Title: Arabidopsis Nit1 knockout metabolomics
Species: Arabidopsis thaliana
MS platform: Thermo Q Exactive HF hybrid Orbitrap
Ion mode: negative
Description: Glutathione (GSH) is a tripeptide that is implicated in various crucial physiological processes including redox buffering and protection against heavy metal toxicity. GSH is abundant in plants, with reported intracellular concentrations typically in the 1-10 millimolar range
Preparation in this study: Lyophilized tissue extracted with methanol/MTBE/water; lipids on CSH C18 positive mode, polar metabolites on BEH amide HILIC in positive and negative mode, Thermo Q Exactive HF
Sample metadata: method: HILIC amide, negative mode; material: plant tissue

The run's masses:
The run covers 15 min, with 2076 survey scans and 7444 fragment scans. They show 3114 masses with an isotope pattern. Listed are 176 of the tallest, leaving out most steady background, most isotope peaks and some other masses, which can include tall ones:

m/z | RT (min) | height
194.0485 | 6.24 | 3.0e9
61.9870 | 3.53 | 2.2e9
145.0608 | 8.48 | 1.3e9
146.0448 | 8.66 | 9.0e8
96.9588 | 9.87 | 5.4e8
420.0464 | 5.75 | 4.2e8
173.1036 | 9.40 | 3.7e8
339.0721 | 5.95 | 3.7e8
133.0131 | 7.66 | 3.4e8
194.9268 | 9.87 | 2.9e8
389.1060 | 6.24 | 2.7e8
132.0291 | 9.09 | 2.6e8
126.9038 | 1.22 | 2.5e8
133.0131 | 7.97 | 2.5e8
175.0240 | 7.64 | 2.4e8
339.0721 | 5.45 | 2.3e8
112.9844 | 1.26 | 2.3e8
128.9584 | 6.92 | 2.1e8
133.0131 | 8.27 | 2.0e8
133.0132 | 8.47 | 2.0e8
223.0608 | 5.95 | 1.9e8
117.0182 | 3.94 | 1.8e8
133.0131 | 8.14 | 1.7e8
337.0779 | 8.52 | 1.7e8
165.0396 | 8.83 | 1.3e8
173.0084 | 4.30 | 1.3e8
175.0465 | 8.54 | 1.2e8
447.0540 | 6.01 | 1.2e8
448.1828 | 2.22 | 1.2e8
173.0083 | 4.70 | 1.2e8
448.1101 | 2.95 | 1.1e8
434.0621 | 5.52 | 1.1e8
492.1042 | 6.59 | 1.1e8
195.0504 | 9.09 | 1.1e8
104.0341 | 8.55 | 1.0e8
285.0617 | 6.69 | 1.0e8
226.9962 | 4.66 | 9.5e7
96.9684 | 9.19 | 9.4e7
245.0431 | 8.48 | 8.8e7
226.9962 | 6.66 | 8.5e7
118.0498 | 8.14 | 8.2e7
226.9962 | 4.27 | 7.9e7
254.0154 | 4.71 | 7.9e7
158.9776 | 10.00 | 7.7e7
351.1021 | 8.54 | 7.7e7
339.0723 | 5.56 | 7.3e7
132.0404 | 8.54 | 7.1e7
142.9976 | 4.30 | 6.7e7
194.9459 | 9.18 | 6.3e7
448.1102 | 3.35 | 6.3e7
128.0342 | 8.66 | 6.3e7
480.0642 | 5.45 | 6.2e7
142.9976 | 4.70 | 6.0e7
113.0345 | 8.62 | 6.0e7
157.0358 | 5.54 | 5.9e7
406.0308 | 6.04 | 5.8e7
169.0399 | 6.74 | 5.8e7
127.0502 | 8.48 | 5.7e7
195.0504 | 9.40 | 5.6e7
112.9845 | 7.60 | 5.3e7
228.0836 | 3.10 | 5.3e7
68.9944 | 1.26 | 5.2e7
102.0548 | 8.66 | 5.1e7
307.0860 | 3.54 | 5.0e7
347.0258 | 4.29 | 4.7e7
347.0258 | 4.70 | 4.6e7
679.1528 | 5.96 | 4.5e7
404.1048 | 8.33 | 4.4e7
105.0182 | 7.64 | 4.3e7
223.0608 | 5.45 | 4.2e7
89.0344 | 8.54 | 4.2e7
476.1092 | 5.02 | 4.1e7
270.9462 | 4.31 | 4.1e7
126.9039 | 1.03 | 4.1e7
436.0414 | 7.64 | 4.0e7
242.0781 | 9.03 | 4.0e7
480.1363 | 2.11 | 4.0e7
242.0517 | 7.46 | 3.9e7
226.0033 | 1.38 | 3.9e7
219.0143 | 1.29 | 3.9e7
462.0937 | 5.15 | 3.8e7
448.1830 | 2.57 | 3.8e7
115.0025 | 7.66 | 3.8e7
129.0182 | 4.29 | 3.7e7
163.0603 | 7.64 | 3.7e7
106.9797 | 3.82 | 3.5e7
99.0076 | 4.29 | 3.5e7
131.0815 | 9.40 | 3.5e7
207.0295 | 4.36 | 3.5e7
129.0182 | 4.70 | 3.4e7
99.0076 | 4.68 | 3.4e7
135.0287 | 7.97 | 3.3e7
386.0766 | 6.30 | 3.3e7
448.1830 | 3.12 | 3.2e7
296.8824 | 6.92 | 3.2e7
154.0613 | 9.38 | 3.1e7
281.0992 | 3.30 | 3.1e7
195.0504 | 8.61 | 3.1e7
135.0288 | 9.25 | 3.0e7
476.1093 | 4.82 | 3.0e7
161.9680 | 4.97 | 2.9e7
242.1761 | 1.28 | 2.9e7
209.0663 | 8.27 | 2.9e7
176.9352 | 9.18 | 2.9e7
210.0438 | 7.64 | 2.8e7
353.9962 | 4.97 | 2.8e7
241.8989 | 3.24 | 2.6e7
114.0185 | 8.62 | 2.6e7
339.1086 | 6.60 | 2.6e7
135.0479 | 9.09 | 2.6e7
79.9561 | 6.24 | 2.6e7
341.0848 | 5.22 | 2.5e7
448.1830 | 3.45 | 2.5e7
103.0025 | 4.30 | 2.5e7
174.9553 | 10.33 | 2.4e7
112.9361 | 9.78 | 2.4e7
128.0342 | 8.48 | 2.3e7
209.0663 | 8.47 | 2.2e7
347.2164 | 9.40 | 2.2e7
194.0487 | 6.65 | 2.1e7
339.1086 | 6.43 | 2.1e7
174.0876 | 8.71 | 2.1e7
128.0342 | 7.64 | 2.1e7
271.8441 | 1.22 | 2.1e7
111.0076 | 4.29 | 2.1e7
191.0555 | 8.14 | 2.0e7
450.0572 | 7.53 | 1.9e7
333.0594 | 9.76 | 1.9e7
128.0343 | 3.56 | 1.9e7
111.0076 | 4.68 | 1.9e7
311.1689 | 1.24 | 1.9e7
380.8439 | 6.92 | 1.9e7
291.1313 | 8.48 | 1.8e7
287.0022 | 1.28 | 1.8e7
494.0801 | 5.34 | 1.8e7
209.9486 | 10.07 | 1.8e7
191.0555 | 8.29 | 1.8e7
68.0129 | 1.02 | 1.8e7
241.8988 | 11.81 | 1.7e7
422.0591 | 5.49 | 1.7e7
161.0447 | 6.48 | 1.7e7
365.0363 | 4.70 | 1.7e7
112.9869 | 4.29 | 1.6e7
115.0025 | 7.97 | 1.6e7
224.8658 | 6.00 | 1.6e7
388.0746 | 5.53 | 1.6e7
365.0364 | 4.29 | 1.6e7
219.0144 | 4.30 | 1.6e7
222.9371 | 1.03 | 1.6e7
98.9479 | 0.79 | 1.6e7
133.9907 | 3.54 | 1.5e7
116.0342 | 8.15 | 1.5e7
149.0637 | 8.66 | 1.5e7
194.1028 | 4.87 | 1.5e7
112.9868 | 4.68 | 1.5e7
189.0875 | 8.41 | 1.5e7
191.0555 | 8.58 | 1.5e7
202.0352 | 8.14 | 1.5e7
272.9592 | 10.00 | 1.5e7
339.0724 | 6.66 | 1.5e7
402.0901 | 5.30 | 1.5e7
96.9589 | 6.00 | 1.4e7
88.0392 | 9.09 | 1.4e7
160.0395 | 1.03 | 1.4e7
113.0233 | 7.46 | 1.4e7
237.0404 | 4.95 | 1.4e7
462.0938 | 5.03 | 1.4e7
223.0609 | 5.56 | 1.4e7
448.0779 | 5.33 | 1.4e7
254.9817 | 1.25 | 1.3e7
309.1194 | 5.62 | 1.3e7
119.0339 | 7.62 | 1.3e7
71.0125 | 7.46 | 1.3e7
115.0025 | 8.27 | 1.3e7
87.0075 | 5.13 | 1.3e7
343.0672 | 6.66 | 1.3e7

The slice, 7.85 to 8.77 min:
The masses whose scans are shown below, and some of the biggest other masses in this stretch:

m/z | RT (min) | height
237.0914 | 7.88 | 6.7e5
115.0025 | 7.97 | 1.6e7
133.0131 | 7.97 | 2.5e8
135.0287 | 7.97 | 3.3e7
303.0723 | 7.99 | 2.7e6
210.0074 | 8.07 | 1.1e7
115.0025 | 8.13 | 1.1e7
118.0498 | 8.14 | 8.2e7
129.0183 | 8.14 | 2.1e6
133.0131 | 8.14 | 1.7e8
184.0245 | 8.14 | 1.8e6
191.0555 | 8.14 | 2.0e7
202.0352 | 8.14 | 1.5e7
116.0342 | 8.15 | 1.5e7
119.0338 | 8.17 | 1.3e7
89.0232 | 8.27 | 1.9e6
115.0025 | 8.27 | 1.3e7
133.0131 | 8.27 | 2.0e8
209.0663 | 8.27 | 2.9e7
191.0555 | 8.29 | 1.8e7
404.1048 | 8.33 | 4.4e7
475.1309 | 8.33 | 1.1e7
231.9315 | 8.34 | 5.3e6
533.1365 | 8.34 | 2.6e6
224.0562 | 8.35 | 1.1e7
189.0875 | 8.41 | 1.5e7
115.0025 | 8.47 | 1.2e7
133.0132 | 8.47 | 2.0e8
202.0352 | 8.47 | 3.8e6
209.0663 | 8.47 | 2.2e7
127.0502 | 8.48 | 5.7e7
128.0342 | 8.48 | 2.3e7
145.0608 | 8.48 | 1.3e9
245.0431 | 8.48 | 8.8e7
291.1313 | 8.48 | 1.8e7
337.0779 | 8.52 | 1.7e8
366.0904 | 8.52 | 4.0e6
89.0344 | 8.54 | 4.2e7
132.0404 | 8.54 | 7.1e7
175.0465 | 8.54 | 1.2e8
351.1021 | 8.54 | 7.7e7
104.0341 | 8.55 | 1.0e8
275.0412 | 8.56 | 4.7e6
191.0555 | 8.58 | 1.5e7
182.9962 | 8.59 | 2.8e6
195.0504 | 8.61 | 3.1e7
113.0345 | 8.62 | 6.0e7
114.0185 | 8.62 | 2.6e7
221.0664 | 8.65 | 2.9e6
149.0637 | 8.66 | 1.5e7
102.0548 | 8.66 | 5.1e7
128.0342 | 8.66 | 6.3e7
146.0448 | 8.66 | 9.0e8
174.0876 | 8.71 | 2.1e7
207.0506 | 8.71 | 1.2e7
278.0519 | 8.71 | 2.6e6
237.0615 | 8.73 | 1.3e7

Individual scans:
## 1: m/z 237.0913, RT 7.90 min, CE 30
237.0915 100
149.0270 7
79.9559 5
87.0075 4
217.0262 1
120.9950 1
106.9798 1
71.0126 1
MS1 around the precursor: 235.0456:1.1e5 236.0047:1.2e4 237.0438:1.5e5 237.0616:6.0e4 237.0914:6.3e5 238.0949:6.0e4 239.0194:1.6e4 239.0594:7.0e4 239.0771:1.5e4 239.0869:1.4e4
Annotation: Small ions: 87.0075 C3H3O3-, 71.0126 C3H3O2-.

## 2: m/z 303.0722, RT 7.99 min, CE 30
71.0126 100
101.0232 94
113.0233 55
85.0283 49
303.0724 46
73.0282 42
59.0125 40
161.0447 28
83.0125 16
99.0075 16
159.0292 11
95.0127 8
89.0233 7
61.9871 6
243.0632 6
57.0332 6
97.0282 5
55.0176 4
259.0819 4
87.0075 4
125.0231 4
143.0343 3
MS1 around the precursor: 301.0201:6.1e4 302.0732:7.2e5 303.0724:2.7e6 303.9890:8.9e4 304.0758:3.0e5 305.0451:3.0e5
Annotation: The ion is C12H15O9-.
Peak formulas, by exact mass:
  m/z 55.0176 C3H3O-
  m/z 57.0332 C3H5O-
  m/z 59.0125 C2H3O2-
  m/z 71.0126 C3H3O2-
  m/z 73.0282 C3H5O2-
  m/z 83.0125 C4H3O2-
  m/z 85.0283 C4H5O2-
  m/z 89.0233 C3H5O3-
  m/z 95.0127 C5H3O2-
  m/z 97.0282 C5H5O2-
  m/z 99.0075 C4H3O3-
  m/z 101.0232 C4H5O3-
  m/z 113.0233 C5H5O3-
  m/z 159.0292 C6H7O5-
  m/z 161.0447 C6H9O5-
  m/z 259.0819 C11H15O7-
  m/z 303.0724 C12H15O9- (precursor)

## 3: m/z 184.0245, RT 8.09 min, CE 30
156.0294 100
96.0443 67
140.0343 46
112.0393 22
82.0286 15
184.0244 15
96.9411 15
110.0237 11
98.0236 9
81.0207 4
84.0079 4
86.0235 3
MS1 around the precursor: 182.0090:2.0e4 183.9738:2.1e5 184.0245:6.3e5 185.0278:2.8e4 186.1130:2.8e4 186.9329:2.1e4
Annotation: The ion is C7H6NO5-.
Peak formulas, by exact mass:
  m/z 82.0286 C4H4NO-
  m/z 96.0443 C5H6NO-
  m/z 98.0236 C4H4NO2-
  m/z 110.0237 C5H4NO2-
  m/z 112.0393 C5H6NO2-
  m/z 140.0343 C6H6NO3-
  m/z 156.0294 C6H6NO4-
  m/z 184.0244 C7H6NO5- (precursor)

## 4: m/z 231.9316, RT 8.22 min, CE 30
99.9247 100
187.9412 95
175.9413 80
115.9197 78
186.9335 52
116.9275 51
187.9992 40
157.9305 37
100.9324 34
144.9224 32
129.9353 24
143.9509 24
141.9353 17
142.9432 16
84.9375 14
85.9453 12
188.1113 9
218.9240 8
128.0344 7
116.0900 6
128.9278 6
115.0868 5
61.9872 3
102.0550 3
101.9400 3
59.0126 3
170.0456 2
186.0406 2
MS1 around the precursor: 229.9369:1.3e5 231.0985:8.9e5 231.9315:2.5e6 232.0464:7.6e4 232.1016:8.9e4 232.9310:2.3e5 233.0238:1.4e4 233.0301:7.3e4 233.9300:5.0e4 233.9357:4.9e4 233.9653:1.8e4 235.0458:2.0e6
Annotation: Likely inorganic or metal-containing ion.

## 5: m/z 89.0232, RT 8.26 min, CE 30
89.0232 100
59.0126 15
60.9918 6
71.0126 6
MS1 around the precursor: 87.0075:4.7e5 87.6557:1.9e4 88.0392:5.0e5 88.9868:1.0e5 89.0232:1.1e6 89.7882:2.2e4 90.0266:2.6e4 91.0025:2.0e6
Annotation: Ion C3H5O3-, likely [M-H]- of C3H6O3; structure open.
Peak formulas, by exact mass:
  m/z 59.0126 C2H3O2-
  m/z 60.9918 CHO3-
  m/z 71.0126 C3H3O2-
  m/z 89.0232 C3H5O3- (precursor)
Ranked candidates for C3H6O3 [M-H]-:
  oxetane-2,2-diol, OC1(O)CCO1, p=9%
  cyclopropane-1,1,2-triol, OC1CC1(O)O, p=9%
  3-(hydroxymethyl)oxiran-2-ol, OCC1OC1O, p=5%
  other, p=77%

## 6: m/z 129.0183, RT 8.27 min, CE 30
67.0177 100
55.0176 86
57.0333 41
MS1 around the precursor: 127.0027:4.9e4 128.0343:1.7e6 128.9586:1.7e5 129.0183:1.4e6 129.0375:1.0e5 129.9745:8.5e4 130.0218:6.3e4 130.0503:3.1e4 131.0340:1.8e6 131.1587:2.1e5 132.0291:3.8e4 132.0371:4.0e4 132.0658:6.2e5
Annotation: Ion formula probably C5H5O4-.
Peak formulas, by exact mass:
  m/z 55.0176 C3H3O-
  m/z 57.0333 C3H5O-
  m/z 67.0177 C4H3O-

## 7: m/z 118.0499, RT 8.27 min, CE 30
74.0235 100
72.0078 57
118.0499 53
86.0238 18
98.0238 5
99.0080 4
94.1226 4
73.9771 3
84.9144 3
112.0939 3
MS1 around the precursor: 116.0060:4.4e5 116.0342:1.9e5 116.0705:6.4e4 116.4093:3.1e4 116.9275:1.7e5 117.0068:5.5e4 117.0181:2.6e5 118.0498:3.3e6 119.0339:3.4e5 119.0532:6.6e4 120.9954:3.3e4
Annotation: Ion C4H8NO3-, likely [M-H]- of C4H9NO3; structure open.
Peak formulas, by exact mass:
  m/z 72.0078 C2H2NO2-
  m/z 74.0235 C2H4NO2-
  m/z 86.0238 C3H4NO2-
  m/z 118.0499 C4H8NO3- (precursor)
Ranked candidates for C4H9NO3 [M-H]-:
  threonine, CC(O)C(N)C(=O)O, p=25%
  2,3-dihydroxybutanamide, CC(O)C(O)C(N)=O, p=16%
  O-methylserine, COCC(N)C(=O)O, p=9%
  other, p=50%

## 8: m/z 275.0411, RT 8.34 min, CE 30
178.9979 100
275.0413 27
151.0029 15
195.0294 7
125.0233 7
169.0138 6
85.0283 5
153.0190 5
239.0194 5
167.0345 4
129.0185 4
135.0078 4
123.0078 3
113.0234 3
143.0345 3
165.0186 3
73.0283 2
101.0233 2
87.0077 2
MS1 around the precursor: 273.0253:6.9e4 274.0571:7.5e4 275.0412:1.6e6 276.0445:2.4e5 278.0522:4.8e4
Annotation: Ion formula probably C10H11O9-.
Peak formulas, by exact mass:
  m/z 85.0283 C4H5O2-
  m/z 125.0233 C6H5O3-
  m/z 153.0190 C7H5O4-
  m/z 169.0138 C7H5O5-
  m/z 195.0294 C9H7O5-
  m/z 239.0194 C10H7O7-
  m/z 275.0413 C10H11O9- (precursor)

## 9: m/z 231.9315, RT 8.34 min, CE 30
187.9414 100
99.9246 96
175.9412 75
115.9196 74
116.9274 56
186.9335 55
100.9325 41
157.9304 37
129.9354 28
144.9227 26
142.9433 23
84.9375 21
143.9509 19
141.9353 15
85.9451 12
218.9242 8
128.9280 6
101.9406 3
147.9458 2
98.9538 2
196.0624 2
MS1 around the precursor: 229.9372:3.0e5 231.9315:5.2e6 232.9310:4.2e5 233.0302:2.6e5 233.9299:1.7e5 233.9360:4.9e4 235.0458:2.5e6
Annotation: Likely inorganic or metal-containing ion.

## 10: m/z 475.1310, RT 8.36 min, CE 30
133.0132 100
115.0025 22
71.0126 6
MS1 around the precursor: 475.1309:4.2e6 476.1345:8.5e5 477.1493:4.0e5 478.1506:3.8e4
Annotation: Ion formula probably C16H27O16-.
Peak formulas, by exact mass:
  m/z 71.0126 C3H3O2-
  m/z 115.0025 C4H3O4-
  m/z 133.0132 C4H5O5-

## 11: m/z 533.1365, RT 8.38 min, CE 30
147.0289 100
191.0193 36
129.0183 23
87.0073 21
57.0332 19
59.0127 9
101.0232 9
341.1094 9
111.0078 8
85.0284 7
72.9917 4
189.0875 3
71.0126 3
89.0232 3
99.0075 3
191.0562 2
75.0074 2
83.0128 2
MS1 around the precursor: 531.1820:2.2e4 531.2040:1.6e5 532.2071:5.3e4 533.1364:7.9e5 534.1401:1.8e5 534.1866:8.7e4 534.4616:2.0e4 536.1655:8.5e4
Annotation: Ion C18H29O18-, likely [M-H]- of C18H30O18; structure open.
Peak formulas, by exact mass:
  m/z 57.0332 C3H5O-
  m/z 59.0127 C2H3O2-
  m/z 85.0284 C4H5O2-
  m/z 87.0073 C3H3O3-
  m/z 101.0232 C4H5O3-
  m/z 111.0078 C5H3O3-
  m/z 129.0183 C5H5O4-
  m/z 147.0289 C5H7O5-
  m/z 191.0193 C6H7O7-

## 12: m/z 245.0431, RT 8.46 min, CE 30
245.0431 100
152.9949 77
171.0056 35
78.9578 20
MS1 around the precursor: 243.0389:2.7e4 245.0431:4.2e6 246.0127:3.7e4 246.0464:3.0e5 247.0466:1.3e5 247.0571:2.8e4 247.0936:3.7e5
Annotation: The ion is C6H14O8P-.
Peak formulas, by exact mass:
  m/z 78.9578 O3P-
  m/z 152.9949 C3H6O5P-
  m/z 171.0056 C3H8O6P-
  m/z 245.0431 C6H14O8P- (precursor)

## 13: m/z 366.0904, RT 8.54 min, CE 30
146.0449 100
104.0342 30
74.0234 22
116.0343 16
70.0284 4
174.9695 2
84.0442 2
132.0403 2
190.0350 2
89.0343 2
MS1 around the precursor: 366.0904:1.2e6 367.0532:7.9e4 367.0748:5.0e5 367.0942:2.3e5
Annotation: Small ions: 116.0343 C4H6NO3-, 104.0342 C3H6NO3-, 74.0234 C2H4NO2-. Possible markers: 74.0234 (glycinate).

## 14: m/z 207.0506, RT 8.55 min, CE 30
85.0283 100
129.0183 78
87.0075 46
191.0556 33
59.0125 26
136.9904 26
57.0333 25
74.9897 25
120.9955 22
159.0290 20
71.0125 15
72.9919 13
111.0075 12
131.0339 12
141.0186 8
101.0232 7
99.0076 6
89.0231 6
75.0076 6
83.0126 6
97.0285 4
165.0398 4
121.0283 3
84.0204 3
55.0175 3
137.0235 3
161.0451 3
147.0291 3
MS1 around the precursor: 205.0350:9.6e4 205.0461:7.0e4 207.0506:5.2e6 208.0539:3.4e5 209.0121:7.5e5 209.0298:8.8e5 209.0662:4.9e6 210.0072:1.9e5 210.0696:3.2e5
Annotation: The ion is C7H11O7-.
Peak formulas, by exact mass:
  m/z 57.0333 C3H5O-
  m/z 59.0125 C2H3O2-
  m/z 71.0125 C3H3O2-
  m/z 72.9919 C2HO3-
  m/z 75.0076 C2H3O3-
  m/z 83.0126 C4H3O2-
  m/z 85.0283 C4H5O2-
  m/z 87.0075 C3H3O3-
  m/z 89.0231 C3H5O3-
  m/z 97.0285 C5H5O2-
  m/z 99.0076 C4H3O3-
  m/z 101.0232 C4H5O3-
  m/z 111.0075 C5H3O3-
  m/z 129.0183 C5H5O4-
  m/z 131.0339 C5H7O4-
  m/z 141.0186 C6H5O4-
  m/z 159.0290 C6H7O5-
  m/z 165.0398 C5H9O6-

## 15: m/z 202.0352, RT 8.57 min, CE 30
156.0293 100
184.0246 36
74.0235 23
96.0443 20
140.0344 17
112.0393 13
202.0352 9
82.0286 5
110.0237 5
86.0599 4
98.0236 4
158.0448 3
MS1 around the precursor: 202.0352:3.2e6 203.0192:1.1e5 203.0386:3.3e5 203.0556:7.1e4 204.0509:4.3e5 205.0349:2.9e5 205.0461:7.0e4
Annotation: The ion is C7H8NO6-. Likely class: Carboxylic acids and derivatives.
Peak formulas, by exact mass:
  m/z 74.0235 C2H4NO2-
  m/z 82.0286 C4H4NO-
  m/z 86.0599 C4H8NO-
  m/z 96.0443 C5H6NO-
  m/z 110.0237 C5H4NO2-
  m/z 112.0393 C5H6NO2-
  m/z 140.0344 C6H6NO3-
  m/z 156.0293 C6H6NO4-
  m/z 184.0246 C7H6NO5-
  m/z 202.0352 C7H8NO6- (precursor)

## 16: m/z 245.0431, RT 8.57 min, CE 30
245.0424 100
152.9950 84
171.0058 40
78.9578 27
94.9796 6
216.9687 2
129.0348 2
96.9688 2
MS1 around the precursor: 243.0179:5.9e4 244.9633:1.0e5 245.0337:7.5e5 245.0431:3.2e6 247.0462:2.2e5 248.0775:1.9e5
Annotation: The ion is C6H14O8P-.
Peak formulas, by exact mass:
  m/z 78.9578 O3P-
  m/z 152.9950 C3H6O5P-
  m/z 171.0058 C3H8O6P-
  m/z 245.0424 C6H14O8P- (precursor)

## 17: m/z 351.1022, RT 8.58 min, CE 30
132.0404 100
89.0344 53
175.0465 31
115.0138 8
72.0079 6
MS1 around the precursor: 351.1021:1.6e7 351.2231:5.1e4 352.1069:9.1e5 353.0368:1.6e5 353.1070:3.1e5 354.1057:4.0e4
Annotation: The ion is C8H15N8O8-. Likely class: Carboxylic acids and derivatives.
Peak formulas, by exact mass:
  m/z 72.0079 C2H2NO2-
  m/z 89.0344 C2H5N2O2-
  m/z 115.0138 C3H3N2O3-
  m/z 132.0404 C3H6N3O3-

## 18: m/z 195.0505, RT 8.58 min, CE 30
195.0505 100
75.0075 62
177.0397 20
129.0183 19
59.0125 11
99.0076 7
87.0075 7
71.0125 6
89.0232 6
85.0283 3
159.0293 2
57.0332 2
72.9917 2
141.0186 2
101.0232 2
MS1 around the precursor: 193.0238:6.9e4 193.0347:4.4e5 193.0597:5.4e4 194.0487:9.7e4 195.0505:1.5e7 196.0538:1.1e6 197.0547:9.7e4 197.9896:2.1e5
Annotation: Level 3: C6H12O7 | [M-H]- | Gluconic acid or isomer | O=C(O)C(O)C(O)C(O)C(O)CO Regioisomers cannot be ruled out by MS2.
Peak formulas, by exact mass:
  m/z 57.0332 C3H5O-
  m/z 59.0125 C2H3O2-
  m/z 71.0125 C3H3O2-
  m/z 72.9917 C2HO3-
  m/z 75.0075 C2H3O3-
  m/z 85.0283 C4H5O2-
  m/z 87.0075 C3H3O3-
  m/z 89.0232 C3H5O3-
  m/z 99.0076 C4H3O3-
  m/z 129.0183 C5H5O4-
  m/z 159.0293 C6H7O5-
  m/z 177.0397 C6H9O6-
  m/z 195.0505 C6H11O7- (precursor)

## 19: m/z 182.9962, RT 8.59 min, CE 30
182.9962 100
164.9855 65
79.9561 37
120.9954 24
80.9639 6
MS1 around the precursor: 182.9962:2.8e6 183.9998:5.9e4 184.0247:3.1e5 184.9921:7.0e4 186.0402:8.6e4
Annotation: Ion C4H7O6S-, likely [M-H]- of C4H8O6S; structure open.
Peak formulas, by exact mass:
  m/z 80.9639 HO3S-
  m/z 120.9954 C3H5O3S-
  m/z 164.9855 C4H5O5S-
  m/z 182.9962 C4H7O6S- (precursor)
Ranked candidates for C4H8O6S [M-H]-:
  2-hydroxy-4-sulfobutanoic acid, O=C(O)C(O)CCS(=O)(=O)O, p=22%
  3-hydroxy-4-sulfobutanoic acid, O=C(O)CC(O)CS(=O)(=O)O, p=4%
  O=C(O)CCC(O)S(=O)(=O)O (in silico), p=3%
  other, p=71%

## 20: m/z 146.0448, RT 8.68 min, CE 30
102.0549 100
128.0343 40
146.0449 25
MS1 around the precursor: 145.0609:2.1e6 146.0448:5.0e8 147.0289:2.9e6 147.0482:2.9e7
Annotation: The ion is C5H8NO4-. Likely class: Carboxylic acids and derivatives.
Peak formulas, by exact mass:
  m/z 102.0549 C4H8NO2-
  m/z 128.0343 C5H6NO3-
  m/z 146.0449 C5H8NO4- (precursor)

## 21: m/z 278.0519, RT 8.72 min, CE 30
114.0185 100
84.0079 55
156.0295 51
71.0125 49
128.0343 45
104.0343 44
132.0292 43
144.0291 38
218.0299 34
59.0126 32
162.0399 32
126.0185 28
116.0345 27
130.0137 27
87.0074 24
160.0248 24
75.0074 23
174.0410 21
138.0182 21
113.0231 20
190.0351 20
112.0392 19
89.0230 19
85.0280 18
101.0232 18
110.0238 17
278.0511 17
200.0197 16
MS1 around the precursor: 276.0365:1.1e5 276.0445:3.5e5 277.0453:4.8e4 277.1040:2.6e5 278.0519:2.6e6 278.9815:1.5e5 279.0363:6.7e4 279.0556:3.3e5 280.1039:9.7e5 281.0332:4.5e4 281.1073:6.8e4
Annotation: The ion is C9H12NO9-.
Peak formulas, by exact mass:
  m/z 59.0126 C2H3O2-
  m/z 71.0125 C3H3O2-
  m/z 75.0074 C2H3O3-
  m/z 84.0079 C3H2NO2-
  m/z 85.0280 C4H5O2-
  m/z 87.0074 C3H3O3-
  m/z 89.0230 C3H5O3-
  m/z 101.0232 C4H5O3-
  m/z 104.0343 C3H6NO3-
  m/z 110.0238 C5H4NO2-
  m/z 112.0392 C5H6NO2-
  m/z 113.0231 C5H5O3-
  m/z 114.0185 C4H4NO3-
  m/z 116.0345 C4H6NO3-
  m/z 126.0185 C5H4NO3-
  m/z 128.0343 C5H6NO3-
  m/z 130.0137 C4H4NO4-
  m/z 132.0292 C4H6NO4-
  m/z 138.0182 C6H4NO3-
  m/z 144.0291 C5H6NO4-
  m/z 156.0295 C6H6NO4-
  m/z 160.0248 C5H6NO5-
  m/z 162.0399 C5H8NO5-
  m/z 190.0351 C6H8NO6-
  m/z 200.0197 C7H6NO6-
  m/z 218.0299 C7H8NO7-
  m/z 278.0511 C9H12NO9- (precursor)

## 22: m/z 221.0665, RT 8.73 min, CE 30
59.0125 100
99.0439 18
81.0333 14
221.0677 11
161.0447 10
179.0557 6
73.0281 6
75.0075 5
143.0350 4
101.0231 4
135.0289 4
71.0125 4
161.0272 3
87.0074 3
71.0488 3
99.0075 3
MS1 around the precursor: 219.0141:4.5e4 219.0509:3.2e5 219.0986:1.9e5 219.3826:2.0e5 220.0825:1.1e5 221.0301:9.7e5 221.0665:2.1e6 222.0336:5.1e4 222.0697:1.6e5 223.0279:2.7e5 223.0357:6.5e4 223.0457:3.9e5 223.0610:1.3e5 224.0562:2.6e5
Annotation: The ion is C8H13O7-.
Peak formulas, by exact mass:
  m/z 59.0125 C2H3O2-
  m/z 73.0281 C3H5O2-
  m/z 75.0075 C2H3O3-
  m/z 81.0333 C5H5O-
  m/z 99.0439 C5H7O2-
  m/z 101.0231 C4H5O3-
  m/z 161.0447 C6H9O5-
  m/z 179.0557 C6H11O6-

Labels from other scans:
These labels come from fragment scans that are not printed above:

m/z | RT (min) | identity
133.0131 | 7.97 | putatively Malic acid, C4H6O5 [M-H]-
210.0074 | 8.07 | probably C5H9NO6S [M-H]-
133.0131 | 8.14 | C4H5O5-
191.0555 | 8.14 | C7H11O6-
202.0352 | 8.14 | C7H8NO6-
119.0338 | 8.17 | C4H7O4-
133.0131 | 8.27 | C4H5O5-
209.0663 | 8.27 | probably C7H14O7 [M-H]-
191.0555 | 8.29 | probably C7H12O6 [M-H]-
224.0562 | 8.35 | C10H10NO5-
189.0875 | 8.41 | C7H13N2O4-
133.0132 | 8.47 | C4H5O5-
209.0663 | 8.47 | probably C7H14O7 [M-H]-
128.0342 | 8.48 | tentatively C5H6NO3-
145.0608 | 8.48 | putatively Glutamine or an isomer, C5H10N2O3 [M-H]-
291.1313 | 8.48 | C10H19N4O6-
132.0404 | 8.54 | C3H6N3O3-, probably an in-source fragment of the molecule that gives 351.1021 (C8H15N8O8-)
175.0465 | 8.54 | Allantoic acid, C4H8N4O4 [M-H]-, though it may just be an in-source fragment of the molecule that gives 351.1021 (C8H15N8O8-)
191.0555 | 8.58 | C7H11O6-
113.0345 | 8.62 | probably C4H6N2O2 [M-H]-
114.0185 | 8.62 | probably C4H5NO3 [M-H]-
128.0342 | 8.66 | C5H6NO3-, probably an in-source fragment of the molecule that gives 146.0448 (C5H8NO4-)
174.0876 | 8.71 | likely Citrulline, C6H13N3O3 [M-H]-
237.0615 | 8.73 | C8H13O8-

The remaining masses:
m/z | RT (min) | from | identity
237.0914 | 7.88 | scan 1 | unknown
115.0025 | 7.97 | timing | probably [M-H-H2O]- of the molecule that gives 133.0131 (putatively Malic acid)
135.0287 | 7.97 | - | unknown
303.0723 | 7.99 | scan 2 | C12H15O9-
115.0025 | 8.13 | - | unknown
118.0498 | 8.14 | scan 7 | probably C4H9NO3 [M-H]-
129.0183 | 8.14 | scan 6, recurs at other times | tentatively C5H5O4- (perhaps background, or a peak's tail)
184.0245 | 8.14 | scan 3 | C7H6NO5-
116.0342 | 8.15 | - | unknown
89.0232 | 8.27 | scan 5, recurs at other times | probably C3H6O3 [M-H]- (perhaps background, or a peak's tail)
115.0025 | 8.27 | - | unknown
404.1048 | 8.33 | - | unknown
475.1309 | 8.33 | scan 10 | tentatively C16H27O16-
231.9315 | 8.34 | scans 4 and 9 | probably an inorganic or metal-containing ion
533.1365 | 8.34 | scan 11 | probably C18H30O18 [M-H]-
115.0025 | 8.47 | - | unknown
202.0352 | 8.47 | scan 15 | C7H8NO6-
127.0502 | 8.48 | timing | probably [M-H-H2O]- of the molecule that gives 145.0608 (putatively Glutamine or an isomer)
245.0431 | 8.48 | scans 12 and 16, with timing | C6H14O8P-, though it may just be [M+Cl]- of the molecule that gives 209.0663 (C7H14O7)
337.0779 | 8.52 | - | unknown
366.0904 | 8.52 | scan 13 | unknown
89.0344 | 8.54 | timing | probably an in-source fragment of the molecule that gives 351.1021 (C8H15N8O8-)
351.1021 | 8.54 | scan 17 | C8H15N8O8-
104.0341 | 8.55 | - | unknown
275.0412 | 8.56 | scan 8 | tentatively C10H11O9-
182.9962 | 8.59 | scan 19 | probably C4H8O6S [M-H]-
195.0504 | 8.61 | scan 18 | tentatively Gluconic acid or an isomer, C6H12O7 [M-H]-
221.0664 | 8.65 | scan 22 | C8H13O7-
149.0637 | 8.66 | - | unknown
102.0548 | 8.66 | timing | probably an in-source fragment of the molecule that gives 146.0448 (C5H8NO4-)
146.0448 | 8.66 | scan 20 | C5H8NO4-
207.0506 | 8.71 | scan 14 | C7H11O7-
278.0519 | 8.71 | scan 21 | C9H12NO9-

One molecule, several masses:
- At 7.97 min, 2 masses probably come from one molecule, putatively Malic acid (C4H6O5): 133.0131 [M-H]- and 115.0025 [M-H-H2O]-.
- At 8.48 min, 2 masses probably come from one molecule, putatively Glutamine or an isomer (C5H10N2O3): 145.0608 [M-H]- and 127.0502 [M-H-H2O]-.